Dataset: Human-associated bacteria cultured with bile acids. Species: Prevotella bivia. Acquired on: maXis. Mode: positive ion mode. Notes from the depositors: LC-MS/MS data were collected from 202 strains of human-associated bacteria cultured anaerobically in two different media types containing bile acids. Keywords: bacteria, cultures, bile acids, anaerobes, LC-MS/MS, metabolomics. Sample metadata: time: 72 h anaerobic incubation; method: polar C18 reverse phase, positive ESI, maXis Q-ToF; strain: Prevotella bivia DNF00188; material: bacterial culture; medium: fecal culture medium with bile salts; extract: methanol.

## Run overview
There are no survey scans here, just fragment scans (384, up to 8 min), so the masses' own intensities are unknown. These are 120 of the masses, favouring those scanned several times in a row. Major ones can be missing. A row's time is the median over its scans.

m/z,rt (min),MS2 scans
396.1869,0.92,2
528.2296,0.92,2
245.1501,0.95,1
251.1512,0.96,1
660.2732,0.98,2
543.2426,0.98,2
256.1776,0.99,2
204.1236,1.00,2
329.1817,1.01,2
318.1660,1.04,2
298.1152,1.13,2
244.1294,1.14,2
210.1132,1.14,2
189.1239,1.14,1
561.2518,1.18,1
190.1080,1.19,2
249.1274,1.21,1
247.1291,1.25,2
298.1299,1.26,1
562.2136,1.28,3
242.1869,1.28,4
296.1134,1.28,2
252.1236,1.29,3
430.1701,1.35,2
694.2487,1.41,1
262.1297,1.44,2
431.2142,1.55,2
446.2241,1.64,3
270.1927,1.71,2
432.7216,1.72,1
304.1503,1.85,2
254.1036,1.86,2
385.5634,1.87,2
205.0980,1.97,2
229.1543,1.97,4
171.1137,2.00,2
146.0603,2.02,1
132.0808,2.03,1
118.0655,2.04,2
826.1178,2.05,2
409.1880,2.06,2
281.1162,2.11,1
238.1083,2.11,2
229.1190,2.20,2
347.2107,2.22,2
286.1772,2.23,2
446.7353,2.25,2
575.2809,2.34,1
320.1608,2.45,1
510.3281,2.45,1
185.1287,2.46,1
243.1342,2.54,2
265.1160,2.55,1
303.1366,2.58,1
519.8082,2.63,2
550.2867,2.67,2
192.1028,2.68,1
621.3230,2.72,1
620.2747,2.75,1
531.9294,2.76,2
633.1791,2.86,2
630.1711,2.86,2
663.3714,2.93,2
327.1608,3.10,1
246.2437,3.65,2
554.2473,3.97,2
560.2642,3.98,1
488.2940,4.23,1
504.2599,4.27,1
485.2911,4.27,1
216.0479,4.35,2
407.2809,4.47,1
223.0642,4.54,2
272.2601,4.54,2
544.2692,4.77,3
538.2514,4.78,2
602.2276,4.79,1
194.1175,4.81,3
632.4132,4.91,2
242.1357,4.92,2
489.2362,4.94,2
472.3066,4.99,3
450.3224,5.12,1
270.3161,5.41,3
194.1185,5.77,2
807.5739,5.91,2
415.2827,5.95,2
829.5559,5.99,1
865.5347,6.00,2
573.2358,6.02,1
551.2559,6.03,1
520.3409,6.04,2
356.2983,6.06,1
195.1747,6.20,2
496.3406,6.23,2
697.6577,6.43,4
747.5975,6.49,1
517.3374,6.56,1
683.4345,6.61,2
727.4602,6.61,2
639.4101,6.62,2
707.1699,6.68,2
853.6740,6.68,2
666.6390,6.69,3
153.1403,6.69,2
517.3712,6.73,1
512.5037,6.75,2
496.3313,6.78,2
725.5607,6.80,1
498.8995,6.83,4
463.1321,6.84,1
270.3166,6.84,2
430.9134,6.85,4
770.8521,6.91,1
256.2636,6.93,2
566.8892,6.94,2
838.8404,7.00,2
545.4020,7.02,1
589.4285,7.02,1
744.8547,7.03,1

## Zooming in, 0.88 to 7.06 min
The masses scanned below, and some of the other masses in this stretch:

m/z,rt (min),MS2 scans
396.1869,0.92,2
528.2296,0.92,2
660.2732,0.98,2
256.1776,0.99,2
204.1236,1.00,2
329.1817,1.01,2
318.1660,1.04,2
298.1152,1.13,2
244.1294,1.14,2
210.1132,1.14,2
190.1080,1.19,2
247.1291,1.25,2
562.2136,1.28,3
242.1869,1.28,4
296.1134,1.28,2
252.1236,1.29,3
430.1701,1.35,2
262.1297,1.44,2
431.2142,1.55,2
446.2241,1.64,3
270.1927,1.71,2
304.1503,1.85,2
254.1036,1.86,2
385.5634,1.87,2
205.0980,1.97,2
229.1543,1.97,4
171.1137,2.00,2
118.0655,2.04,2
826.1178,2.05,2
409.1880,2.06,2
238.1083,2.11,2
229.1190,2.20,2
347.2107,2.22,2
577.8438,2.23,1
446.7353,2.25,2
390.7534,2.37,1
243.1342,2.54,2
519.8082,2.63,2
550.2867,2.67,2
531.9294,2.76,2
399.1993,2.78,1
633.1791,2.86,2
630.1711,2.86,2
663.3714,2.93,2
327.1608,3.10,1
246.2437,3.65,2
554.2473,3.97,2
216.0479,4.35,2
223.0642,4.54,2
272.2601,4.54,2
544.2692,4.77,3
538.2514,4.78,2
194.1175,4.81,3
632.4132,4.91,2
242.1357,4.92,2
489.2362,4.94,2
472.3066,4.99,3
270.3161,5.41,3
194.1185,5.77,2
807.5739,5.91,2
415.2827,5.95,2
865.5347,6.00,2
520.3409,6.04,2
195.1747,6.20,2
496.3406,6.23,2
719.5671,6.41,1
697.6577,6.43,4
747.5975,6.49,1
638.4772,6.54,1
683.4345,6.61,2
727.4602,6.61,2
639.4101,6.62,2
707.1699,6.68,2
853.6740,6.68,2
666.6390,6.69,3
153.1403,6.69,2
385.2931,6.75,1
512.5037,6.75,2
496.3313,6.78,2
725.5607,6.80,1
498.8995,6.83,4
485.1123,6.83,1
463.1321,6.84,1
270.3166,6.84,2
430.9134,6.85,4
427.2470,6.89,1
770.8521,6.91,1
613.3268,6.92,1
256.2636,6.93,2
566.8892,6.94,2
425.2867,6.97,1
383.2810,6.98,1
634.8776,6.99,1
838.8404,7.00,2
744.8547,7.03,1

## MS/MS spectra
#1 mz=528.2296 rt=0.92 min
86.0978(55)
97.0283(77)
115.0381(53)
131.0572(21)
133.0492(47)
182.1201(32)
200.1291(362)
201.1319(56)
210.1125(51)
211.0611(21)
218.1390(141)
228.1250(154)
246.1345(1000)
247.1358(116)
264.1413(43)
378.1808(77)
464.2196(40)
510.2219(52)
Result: Ion formula C21H38NO14+; adduct and structure open. Estimated probability 0.97.
Annotated peaks: 246.1345: C11H20NO5+; 218.1390: C10H20NO4+; 210.1125: C11H16NO3+; 200.1291: C10H18NO3+; 133.0492: C5H9O4+; 115.0381: C5H7O3+; 97.0283: C5H5O2+

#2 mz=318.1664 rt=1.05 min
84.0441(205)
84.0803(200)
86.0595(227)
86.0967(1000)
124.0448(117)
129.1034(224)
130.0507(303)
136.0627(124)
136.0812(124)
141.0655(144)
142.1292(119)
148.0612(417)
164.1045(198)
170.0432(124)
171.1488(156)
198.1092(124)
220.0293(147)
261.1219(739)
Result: Ion C13H24N3O6+, likely [M+H]+ of C13H23N3O6; structure open. Estimated probability 0.98.
Candidates for C13H23N3O6 [M+H]+, with the chance of each: Leu-Gly-Glu, CC(C)CC(N)C(=O)NCC(=O)NC(CCC(=O)O)C(=O)O (9%); Gly-Leu-Glu, CC(C)CC(NC(=O)CN)C(=O)NC(CCC(=O)O)C(=O)O (3%); other (88%)
Annotated peaks: 198.1092: C5H16N3O5+; 171.1488: C9H19N2O+; 148.0612: C5H10NO4+; 141.0655: C6H9N2O2+; 136.0627: C7H8N2O+•; 130.0507: C5H8NO3+; 86.0967: C5H12N+; 86.0595: C4H8NO+; 84.0803: C5H10N+; 84.0441: C4H6NO+

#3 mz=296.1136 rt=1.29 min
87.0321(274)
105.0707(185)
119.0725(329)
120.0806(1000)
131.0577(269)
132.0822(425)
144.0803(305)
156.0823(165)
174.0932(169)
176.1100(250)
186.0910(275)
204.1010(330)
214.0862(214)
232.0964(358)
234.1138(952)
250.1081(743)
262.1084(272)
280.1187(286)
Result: Ion C14H18NO6+, likely [M+H]+ of C14H17NO6; structure open. Estimated probability 0.86.
Candidates for C14H17NO6 [M+H]+, with the chance of each: 2-[[(1R)-1-carboxy-2-phenylethyl]amino]pentanedioic acid, O=C(O)CCC(NC(Cc1ccccc1)C(=O)O)C(=O)O (19%); other (81%)
Annotated peaks: 250.1081: C13H16NO4+ (CH2O2 lost); 234.1138: C13H16NO3+ (CH2O3 lost); 232.0964: C13H14NO3+ (CH2O2 + H2O lost); 214.0862: C13H12NO2+; 204.1010: C12H14NO2+ (C2H4O4 lost); 186.0910: C12H12NO+; 144.0803: C10H10N+; 120.0806: C8H10N+; 119.0725: C8H9N+•; 105.0707: C8H9+

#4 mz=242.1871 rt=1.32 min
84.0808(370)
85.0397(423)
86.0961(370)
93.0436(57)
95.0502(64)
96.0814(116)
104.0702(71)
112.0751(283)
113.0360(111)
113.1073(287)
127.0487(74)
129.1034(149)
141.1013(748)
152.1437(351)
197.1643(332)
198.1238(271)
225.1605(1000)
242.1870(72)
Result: Ion C12H24N3O2+, likely [M+H]+ of C12H23N3O2; structure open. Estimated probability 0.71.
Candidates for C12H23N3O2 [M+H]+, with the chance of each: 3-(4-aminobutyl)-6-(2-methylpropyl)piperazine-2,5-dione, CC(C)CC1NC(=O)C(CCCCN)NC1=O (34%); 3-(4-aminobutyl)-6-[(2S)-butan-2-yl]piperazine-2,5-dione, CCC(C)C1NC(=O)C(CCCCN)NC1=O (in silico) (12%); other (54%)
Annotated peaks: 242.1870: C12H24N3O2+ (precursor); 225.1605: C12H21N2O2+ (NH3 lost); 198.1238: C9H16N3O2+ (C3H8 lost); 197.1643: C11H21N2O+ (CH3NO lost); 152.1437: C10H18N+ (C2H6N2O2 lost); 141.1013: C7H13N2O+; 113.1073: C6H13N2+; 112.0751: C6H10NO+; 104.0702: C4H10NO2+; 96.0814: C6H10N+; 86.0961: C5H12N+; 85.0397: C3H5N2O+; 84.0808: C5H10N+

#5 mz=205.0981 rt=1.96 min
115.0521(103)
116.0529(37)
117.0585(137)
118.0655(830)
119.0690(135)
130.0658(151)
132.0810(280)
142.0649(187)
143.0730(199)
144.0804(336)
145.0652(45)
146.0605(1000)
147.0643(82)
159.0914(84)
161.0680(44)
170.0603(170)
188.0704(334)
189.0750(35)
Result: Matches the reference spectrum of Tryptophan. Formula C11H12N2O2, ion [M+H]+, structure NC(Cc1c[nH]c2ccccc12)C(=O)O. Belongs to Organoheterocyclic compounds > Indoles and derivatives.
Annotated peaks: 188.0704: C11H10NO2+ (NH3 lost); 170.0603: C11H8NO+ (H2O + NH3 lost); 159.0914: C10H11N2+ tryptophan immonium; 146.0605: C9H8NO+ (C2H5NO lost); 144.0804: C10H10N+ (CH3NO2 lost); 143.0730: C10H9N+•; 142.0649: C10H8N+ (CH5NO2 lost); 132.0810: C9H10N+ (C2H3NO2 lost); 130.0658: C9H8N+ indolylmethyl (quinolinium); 118.0655: C8H8N+ (C3H5NO2 lost)

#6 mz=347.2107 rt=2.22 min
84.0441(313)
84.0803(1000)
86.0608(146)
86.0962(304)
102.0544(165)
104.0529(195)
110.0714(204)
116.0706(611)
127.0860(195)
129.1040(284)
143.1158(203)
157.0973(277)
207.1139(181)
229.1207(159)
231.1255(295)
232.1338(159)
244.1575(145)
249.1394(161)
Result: Low-mass fragments fit 116.0706 C5H10NO2+, 102.0544 C4H8NO2+, 86.0962 C5H12N+, 86.0608 C4H8NO+, 84.0803 C5H10N+, 84.0441 C4H6NO+. Commonly read as 86.0962 (leucine or isoleucine immonium), 84.0803 (lysine or pipecolate immonium), 84.0441 (glutamate or glutamine fragment), though other structures fit. Formula: undetermined. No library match.

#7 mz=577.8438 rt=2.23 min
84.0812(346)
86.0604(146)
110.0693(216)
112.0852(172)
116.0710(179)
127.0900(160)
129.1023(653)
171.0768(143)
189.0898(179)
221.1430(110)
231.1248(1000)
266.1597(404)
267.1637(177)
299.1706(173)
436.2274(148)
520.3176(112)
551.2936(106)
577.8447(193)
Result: Low-mass fragments fit 129.1023 C6H13N2O+, 116.0710 C5H10NO2+, 86.0604 C4H8NO+, 84.0812 C5H10N+. Commonly read as 84.0812 (lysine or pipecolate immonium), though other structures fit. Formula: undetermined. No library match.

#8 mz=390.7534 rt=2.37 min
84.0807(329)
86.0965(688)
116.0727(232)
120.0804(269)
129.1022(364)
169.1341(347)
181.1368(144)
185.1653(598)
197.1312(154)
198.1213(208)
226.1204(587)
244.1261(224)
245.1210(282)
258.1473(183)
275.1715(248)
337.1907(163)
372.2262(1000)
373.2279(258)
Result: Low-mass fragments fit 169.1341 C9H17N2O+, 120.0804 C8H10N+, 86.0965 C5H12N+, 84.0807 C5H10N+. Commonly read as 120.0804 (phenylalanine immonium), 86.0965 (leucine or isoleucine immonium), 84.0807 (lysine or pipecolate immonium), though other structures fit. Formula: undetermined. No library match.

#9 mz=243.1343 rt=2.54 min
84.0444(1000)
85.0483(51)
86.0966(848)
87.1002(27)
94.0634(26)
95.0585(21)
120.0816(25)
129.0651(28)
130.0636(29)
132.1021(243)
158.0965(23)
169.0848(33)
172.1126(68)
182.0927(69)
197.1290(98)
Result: Ion formula C11H19N2O4+; adduct and structure open. Estimated probability 1.00. Likely class: Carboxylic acids and derivatives.
Annotated peaks: 197.1290: C10H17N2O2+ (CH2O2 lost); 132.1021: C6H14NO2+; 86.0966: C5H12N+; 84.0444: C4H6NO+

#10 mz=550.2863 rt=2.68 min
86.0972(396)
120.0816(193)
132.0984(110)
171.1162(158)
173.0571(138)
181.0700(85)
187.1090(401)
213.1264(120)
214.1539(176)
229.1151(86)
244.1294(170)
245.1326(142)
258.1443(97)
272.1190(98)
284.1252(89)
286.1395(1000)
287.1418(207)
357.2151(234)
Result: Low-mass fragments fit 171.1162 C13H15+, 120.0816 C8H10N+, 86.0972 C5H12N+. Commonly read as 120.0816 (phenylalanine immonium), 86.0972 (leucine or isoleucine immonium), though other structures fit. Formula: undetermined. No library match.

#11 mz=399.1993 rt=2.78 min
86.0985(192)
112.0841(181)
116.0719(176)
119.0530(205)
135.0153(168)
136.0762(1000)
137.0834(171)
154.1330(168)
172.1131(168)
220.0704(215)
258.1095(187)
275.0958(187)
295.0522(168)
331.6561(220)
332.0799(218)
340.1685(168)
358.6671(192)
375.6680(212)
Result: Low-mass fragments fit 172.1131 C12H14N+, 154.1330 C8H16N3+, 136.0762 C8H10NO+. Commonly read as 136.0762 (tyrosine immonium), though other structures fit. Formula: undetermined. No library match.

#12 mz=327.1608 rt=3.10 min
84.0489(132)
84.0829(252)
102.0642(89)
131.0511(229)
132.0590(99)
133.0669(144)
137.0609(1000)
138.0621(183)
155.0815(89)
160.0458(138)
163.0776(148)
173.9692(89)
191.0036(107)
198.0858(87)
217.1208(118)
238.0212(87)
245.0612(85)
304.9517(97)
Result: Ion formula C20H23O4+; adduct and structure open. This scan alone may not settle the call. Some main peaks are unassigned, so the spectrum may be mixed.

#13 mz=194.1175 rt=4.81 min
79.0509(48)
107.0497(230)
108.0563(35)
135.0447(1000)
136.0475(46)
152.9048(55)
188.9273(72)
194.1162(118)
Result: Ion formula C11H16NO2+; adduct and structure open. Estimated probability 0.99.
Annotated peaks: 194.1162: C11H16NO2+ (precursor); 135.0447: C8H7O2+ (C3H9N lost); 107.0497: C7H7O+ (C4H9NO lost)

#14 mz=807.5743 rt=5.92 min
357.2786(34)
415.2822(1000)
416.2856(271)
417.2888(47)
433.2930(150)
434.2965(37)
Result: Ion formula C48H80NaO8+; adduct and structure open. Estimated probability 0.97. Likely class: Steroids and steroid derivatives.

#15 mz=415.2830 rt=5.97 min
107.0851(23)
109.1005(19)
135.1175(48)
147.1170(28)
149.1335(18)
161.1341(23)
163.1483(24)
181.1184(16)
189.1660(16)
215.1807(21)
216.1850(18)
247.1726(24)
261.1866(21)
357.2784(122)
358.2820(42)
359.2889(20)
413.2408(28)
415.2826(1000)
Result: ChenoDeoxyCholic acid, CC(CCC(=O)O)C1CCC2C3C(O)CC4CC(O)CCC4(C)C3CCC12C or a close isomer (C24H40O4, [M+Na]+). Estimated probability 0.91. Likely class: Steroids and steroid derivatives.
Annotated peaks: 415.2826: C24H40NaO4+ (precursor); 163.1483: C12H19+; 147.1170: C11H15+; 135.1175: C10H15+; 109.1005: C8H13+; 107.0851: C8H11+

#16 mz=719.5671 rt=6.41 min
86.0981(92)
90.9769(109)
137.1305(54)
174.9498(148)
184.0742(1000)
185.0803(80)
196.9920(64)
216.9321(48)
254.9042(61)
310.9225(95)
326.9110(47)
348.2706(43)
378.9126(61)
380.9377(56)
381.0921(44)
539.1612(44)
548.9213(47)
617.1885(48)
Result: Ion formula probably C39H80N2O7P+. This scan alone may not settle the call. Estimated probability 0.76.
Annotated peaks: 348.2706: C25H34N+; 184.0742: C5H15NO4P+

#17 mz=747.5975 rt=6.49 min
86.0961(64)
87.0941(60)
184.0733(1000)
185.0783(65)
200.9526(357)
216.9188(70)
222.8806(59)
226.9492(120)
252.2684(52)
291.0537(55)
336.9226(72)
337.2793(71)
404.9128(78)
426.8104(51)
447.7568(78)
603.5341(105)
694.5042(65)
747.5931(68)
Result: Probably SM 36:1;O3, C41H83N2O7P, as [M+H]+. This scan alone may not settle the call. Estimated probability 0.70.
Annotated peaks: 747.5931: C41H84N2O7P+ (precursor); 252.2684: C17H34N+; 184.0733: C5H15NO4P+; 86.0961: C5H12N+

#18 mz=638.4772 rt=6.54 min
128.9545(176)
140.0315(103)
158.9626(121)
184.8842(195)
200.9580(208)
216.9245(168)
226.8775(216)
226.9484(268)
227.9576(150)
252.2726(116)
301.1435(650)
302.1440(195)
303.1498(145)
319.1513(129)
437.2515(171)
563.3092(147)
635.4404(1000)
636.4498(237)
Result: Ion formula probably C33H69NO8P+. This scan alone may not settle the call. Some main peaks are unassigned, so the spectrum may be mixed.

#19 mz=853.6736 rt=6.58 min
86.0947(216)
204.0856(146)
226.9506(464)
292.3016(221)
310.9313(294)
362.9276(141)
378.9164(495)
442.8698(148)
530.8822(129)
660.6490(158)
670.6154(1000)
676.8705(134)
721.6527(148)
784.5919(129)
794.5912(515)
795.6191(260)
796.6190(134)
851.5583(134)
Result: Ion formula C47H95N2NaO7P+; adduct and structure open. This scan alone may not settle the call.

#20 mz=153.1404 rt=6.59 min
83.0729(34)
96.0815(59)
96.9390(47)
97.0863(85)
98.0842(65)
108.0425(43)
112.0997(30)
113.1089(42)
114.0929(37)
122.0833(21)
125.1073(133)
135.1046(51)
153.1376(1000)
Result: Low-mass fragments fit 125.1073 C7H13N2+, 96.0815 C6H10N+. Formula: undetermined. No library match.

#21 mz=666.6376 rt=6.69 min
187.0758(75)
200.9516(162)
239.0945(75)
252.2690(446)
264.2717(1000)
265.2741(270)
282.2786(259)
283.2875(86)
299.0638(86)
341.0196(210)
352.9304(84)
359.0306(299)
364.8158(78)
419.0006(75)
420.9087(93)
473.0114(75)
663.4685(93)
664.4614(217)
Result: Ion formula probably C42H84NO4+. Some main peaks are unassigned, so the spectrum may be mixed.

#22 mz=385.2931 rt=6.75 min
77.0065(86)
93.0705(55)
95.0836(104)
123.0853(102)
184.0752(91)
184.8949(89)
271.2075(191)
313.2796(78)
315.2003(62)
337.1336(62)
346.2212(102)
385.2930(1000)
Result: Reads as siloxane background ion. This scan alone may not settle the call. Estimated probability 0.92.

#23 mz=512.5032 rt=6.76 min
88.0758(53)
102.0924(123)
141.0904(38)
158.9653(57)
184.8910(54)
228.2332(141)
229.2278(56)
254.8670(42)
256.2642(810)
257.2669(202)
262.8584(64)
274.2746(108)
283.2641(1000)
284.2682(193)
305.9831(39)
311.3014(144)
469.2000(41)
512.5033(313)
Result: Ion formula probably C32H66NO3+. This scan alone may not settle the call. Estimated probability 0.90.
Annotated peaks: 512.5033: C32H66NO3+ (precursor); 283.2641: C18H35O2+; 274.2746: C16H36NO2+; 256.2642: C16H34NO+; 228.2332: C14H30NO+; 88.0758: C4H10NO+

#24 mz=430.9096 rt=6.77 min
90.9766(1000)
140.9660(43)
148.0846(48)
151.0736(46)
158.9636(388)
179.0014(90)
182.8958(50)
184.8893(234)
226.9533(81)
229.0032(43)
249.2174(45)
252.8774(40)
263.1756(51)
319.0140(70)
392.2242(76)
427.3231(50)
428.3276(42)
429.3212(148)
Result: Reads as inorganic or metal-containing ion. Estimated probability 0.80.

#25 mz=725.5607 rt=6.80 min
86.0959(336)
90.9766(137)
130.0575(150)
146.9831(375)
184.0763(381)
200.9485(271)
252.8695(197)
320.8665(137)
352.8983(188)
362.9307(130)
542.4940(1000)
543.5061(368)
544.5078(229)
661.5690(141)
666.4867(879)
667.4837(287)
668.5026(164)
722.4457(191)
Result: Probably SM 36:4;O2, C41H77N2O6P, as [M+H]+. This scan alone may not settle the call. Estimated probability 0.71.
Annotated peaks: 668.5026: C38H71NO6P+ (C3H7N lost); 667.4837: C37H68N2O6P+ (C4H10 lost); 666.4867: C38H69NO6P+ (C3H9N lost); 544.5078: C36H66NO2+; 542.4940: C36H64NO2+; 184.0763: C12H10NO+; 86.0959: C5H12N+

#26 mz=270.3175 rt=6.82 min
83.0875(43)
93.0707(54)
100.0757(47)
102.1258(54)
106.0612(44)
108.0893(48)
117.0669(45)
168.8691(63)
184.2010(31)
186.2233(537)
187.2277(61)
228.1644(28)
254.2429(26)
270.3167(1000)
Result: Ion formula C18H40N+; adduct and structure open. This scan alone may not settle the call.

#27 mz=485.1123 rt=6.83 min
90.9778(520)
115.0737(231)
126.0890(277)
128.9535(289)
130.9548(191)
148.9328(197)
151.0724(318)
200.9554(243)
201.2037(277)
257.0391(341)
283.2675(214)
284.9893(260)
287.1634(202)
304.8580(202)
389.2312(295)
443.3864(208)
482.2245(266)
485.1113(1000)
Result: Ion formula C23H21F3N2NaO3S+; adduct and structure open. Another ion of the same compound would help confirm this.

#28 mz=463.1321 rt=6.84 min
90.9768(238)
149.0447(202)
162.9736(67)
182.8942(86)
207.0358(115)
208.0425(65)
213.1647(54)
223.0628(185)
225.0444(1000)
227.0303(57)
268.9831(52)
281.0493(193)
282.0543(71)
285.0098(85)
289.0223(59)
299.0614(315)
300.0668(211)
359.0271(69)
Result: Formula: undetermined. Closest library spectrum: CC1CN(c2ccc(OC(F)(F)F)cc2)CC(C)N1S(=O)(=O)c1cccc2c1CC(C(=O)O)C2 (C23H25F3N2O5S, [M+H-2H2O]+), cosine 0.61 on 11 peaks; too weak to name it.

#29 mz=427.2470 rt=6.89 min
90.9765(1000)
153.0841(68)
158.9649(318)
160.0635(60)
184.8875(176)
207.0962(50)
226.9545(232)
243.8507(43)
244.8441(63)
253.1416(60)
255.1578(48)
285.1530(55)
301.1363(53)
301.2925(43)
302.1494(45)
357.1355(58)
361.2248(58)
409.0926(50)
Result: Ion formula probably C24H36NaO5+. This scan alone may not settle the call. Some main peaks are unassigned, so the spectrum may be mixed.

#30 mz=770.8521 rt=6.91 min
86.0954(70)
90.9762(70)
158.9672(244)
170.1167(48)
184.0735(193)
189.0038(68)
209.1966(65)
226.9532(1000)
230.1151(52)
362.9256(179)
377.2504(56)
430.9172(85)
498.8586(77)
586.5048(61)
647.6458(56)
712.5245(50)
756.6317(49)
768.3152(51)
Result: Reads as salt cluster ion. This scan alone may not settle the call. Estimated probability 0.88.

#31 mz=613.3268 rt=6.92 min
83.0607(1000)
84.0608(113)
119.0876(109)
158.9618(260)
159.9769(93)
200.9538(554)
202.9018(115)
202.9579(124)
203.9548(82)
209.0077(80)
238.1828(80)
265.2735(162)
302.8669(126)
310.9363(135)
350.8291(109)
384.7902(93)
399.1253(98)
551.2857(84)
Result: Ion formula probably C34H37N12+. This scan alone may not settle the call. Some main peaks are unassigned, so the spectrum may be mixed.

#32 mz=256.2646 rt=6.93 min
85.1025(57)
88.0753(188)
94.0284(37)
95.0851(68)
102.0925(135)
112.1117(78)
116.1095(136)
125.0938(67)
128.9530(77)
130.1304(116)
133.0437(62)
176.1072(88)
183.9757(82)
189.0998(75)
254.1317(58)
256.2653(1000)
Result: Ion C16H34NO+, likely [M+H]+ of C16H33NO; structure open.

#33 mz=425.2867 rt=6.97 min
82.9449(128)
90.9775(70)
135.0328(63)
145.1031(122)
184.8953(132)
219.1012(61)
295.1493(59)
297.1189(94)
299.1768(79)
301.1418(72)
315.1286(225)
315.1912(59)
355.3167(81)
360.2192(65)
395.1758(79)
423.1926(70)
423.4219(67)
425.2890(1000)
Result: Ion formula probably C22H42NaO6+. This scan alone may not settle the call.

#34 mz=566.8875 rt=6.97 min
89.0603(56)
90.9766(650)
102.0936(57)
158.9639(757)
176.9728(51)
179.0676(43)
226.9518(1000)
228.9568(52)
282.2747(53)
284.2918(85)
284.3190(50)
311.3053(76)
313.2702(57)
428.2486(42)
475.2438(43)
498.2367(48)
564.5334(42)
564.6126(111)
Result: Reads as salt cluster ion. Estimated probability 0.80.

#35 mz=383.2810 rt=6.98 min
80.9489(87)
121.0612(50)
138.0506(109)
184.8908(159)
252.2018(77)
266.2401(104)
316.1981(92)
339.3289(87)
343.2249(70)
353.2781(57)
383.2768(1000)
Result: Ion formula probably C22H39O5+. This scan alone may not settle the call.

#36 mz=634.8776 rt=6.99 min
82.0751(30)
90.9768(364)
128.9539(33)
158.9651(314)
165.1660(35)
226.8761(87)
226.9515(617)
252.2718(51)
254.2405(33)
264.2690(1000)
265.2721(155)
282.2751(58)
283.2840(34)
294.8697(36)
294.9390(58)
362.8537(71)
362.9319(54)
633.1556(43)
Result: Reads as salt cluster ion. This scan alone may not settle the call. Estimated probability 0.78.

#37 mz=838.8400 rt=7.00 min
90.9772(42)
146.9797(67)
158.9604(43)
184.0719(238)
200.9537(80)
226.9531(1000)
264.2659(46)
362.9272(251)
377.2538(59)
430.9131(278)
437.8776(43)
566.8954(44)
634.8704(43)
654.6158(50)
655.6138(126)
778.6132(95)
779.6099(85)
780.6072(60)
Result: Reads as salt cluster ion. Estimated probability 0.58.

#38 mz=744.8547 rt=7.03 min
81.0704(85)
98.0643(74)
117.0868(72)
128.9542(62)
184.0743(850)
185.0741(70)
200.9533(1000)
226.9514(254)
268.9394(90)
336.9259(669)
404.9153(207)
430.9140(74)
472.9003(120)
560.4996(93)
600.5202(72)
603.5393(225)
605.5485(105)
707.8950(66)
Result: Low-mass fragments fit 81.0704 C6H9+. Formula: undetermined. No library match.

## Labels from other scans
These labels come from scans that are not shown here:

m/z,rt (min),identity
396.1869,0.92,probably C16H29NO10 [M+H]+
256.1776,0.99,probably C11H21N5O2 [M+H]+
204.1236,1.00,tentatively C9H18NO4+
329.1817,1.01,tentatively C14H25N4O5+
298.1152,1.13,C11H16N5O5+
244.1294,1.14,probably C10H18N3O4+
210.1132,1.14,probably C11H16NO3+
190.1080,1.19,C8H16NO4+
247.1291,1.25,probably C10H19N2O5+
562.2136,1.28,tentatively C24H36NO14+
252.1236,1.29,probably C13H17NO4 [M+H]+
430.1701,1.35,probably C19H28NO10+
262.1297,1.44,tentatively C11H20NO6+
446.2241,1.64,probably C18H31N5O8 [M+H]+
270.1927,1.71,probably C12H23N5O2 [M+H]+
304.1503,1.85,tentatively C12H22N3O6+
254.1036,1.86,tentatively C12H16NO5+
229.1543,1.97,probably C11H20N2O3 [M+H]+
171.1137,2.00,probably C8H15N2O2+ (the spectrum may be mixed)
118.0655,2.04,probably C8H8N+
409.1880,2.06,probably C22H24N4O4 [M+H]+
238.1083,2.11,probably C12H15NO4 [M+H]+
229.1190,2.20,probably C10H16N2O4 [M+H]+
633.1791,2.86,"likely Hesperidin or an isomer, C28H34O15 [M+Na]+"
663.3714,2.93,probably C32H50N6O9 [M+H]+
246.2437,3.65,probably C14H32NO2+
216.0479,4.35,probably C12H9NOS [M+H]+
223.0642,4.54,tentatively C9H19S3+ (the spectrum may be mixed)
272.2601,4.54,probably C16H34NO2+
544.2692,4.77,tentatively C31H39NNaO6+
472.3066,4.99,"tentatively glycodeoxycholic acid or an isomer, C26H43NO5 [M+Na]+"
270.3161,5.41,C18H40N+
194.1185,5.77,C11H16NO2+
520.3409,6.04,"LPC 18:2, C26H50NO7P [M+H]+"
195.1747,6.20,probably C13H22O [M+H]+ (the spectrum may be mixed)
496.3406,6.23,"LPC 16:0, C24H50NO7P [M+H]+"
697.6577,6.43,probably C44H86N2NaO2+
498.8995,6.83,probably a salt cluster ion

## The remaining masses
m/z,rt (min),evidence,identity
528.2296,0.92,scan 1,C21H38NO14+
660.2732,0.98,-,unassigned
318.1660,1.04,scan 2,probably C13H23N3O6 [M+H]+
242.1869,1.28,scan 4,probably C12H23N3O2 [M+H]+
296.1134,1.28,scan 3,probably C14H17NO6 [M+H]+
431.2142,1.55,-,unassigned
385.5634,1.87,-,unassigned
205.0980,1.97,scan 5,"putatively Tryptophan, C11H12N2O2 [M+H]+"
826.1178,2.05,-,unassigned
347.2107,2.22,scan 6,unassigned
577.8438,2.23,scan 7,unassigned
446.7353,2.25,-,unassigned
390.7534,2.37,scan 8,unassigned
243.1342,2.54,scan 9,C11H19N2O4+
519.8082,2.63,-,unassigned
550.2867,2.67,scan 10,unassigned
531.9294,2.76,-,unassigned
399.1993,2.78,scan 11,unassigned
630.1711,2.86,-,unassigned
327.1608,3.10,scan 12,probably C20H23O4+ (the spectrum may be mixed)
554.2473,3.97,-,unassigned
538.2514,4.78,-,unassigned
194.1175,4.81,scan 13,C11H16NO2+
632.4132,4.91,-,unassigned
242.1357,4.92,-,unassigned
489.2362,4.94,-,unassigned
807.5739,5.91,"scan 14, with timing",probably [2M+Na]+ of the molecule that gives 415.2827 (ChenoDeoxyCholic acid or an isomer)
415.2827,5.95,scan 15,"ChenoDeoxyCholic acid or an isomer, C24H40O4 [M+Na]+"
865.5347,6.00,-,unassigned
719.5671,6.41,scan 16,tentatively C39H80N2O7P+
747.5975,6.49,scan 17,"likely SM 36:1;O3, C41H83N2O7P [M+H]+"
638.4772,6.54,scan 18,tentatively C33H69NO8P+ (the spectrum may be mixed)
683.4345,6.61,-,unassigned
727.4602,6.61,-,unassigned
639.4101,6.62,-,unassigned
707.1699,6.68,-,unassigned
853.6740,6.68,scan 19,probably C47H95N2NaO7P+
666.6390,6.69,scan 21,tentatively C42H84NO4+ (the spectrum may be mixed)
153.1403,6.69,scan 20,unassigned
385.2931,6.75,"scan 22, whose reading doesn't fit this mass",unassigned
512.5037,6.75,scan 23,tentatively C32H66NO3+
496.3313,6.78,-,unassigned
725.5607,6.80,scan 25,"likely SM 36:4;O2, C41H77N2O6P [M+H]+"
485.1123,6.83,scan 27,probably C23H21F3N2NaO3S+
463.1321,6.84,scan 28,unassigned
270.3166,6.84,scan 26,probably C18H40N+
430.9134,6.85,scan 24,probably an inorganic or metal-containing ion
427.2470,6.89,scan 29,tentatively C24H36NaO5+ (the spectrum may be mixed)
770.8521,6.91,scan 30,probably a salt cluster ion
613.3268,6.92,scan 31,tentatively C34H37N12+ (the spectrum may be mixed)
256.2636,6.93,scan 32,probably C16H33NO [M+H]+
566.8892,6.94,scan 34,probably a salt cluster ion
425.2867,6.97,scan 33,tentatively C22H42NaO6+
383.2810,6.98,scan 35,tentatively C22H39O5+
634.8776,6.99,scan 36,probably a salt cluster ion
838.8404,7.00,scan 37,probably a salt cluster ion
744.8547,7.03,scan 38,unassigned

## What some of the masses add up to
- At 5.95 min, 2 masses probably come from one molecule, ChenoDeoxyCholic acid or an isomer (C24H40O4): 415.2827 [M+Na]+ and 807.5739 [2M+Na]+.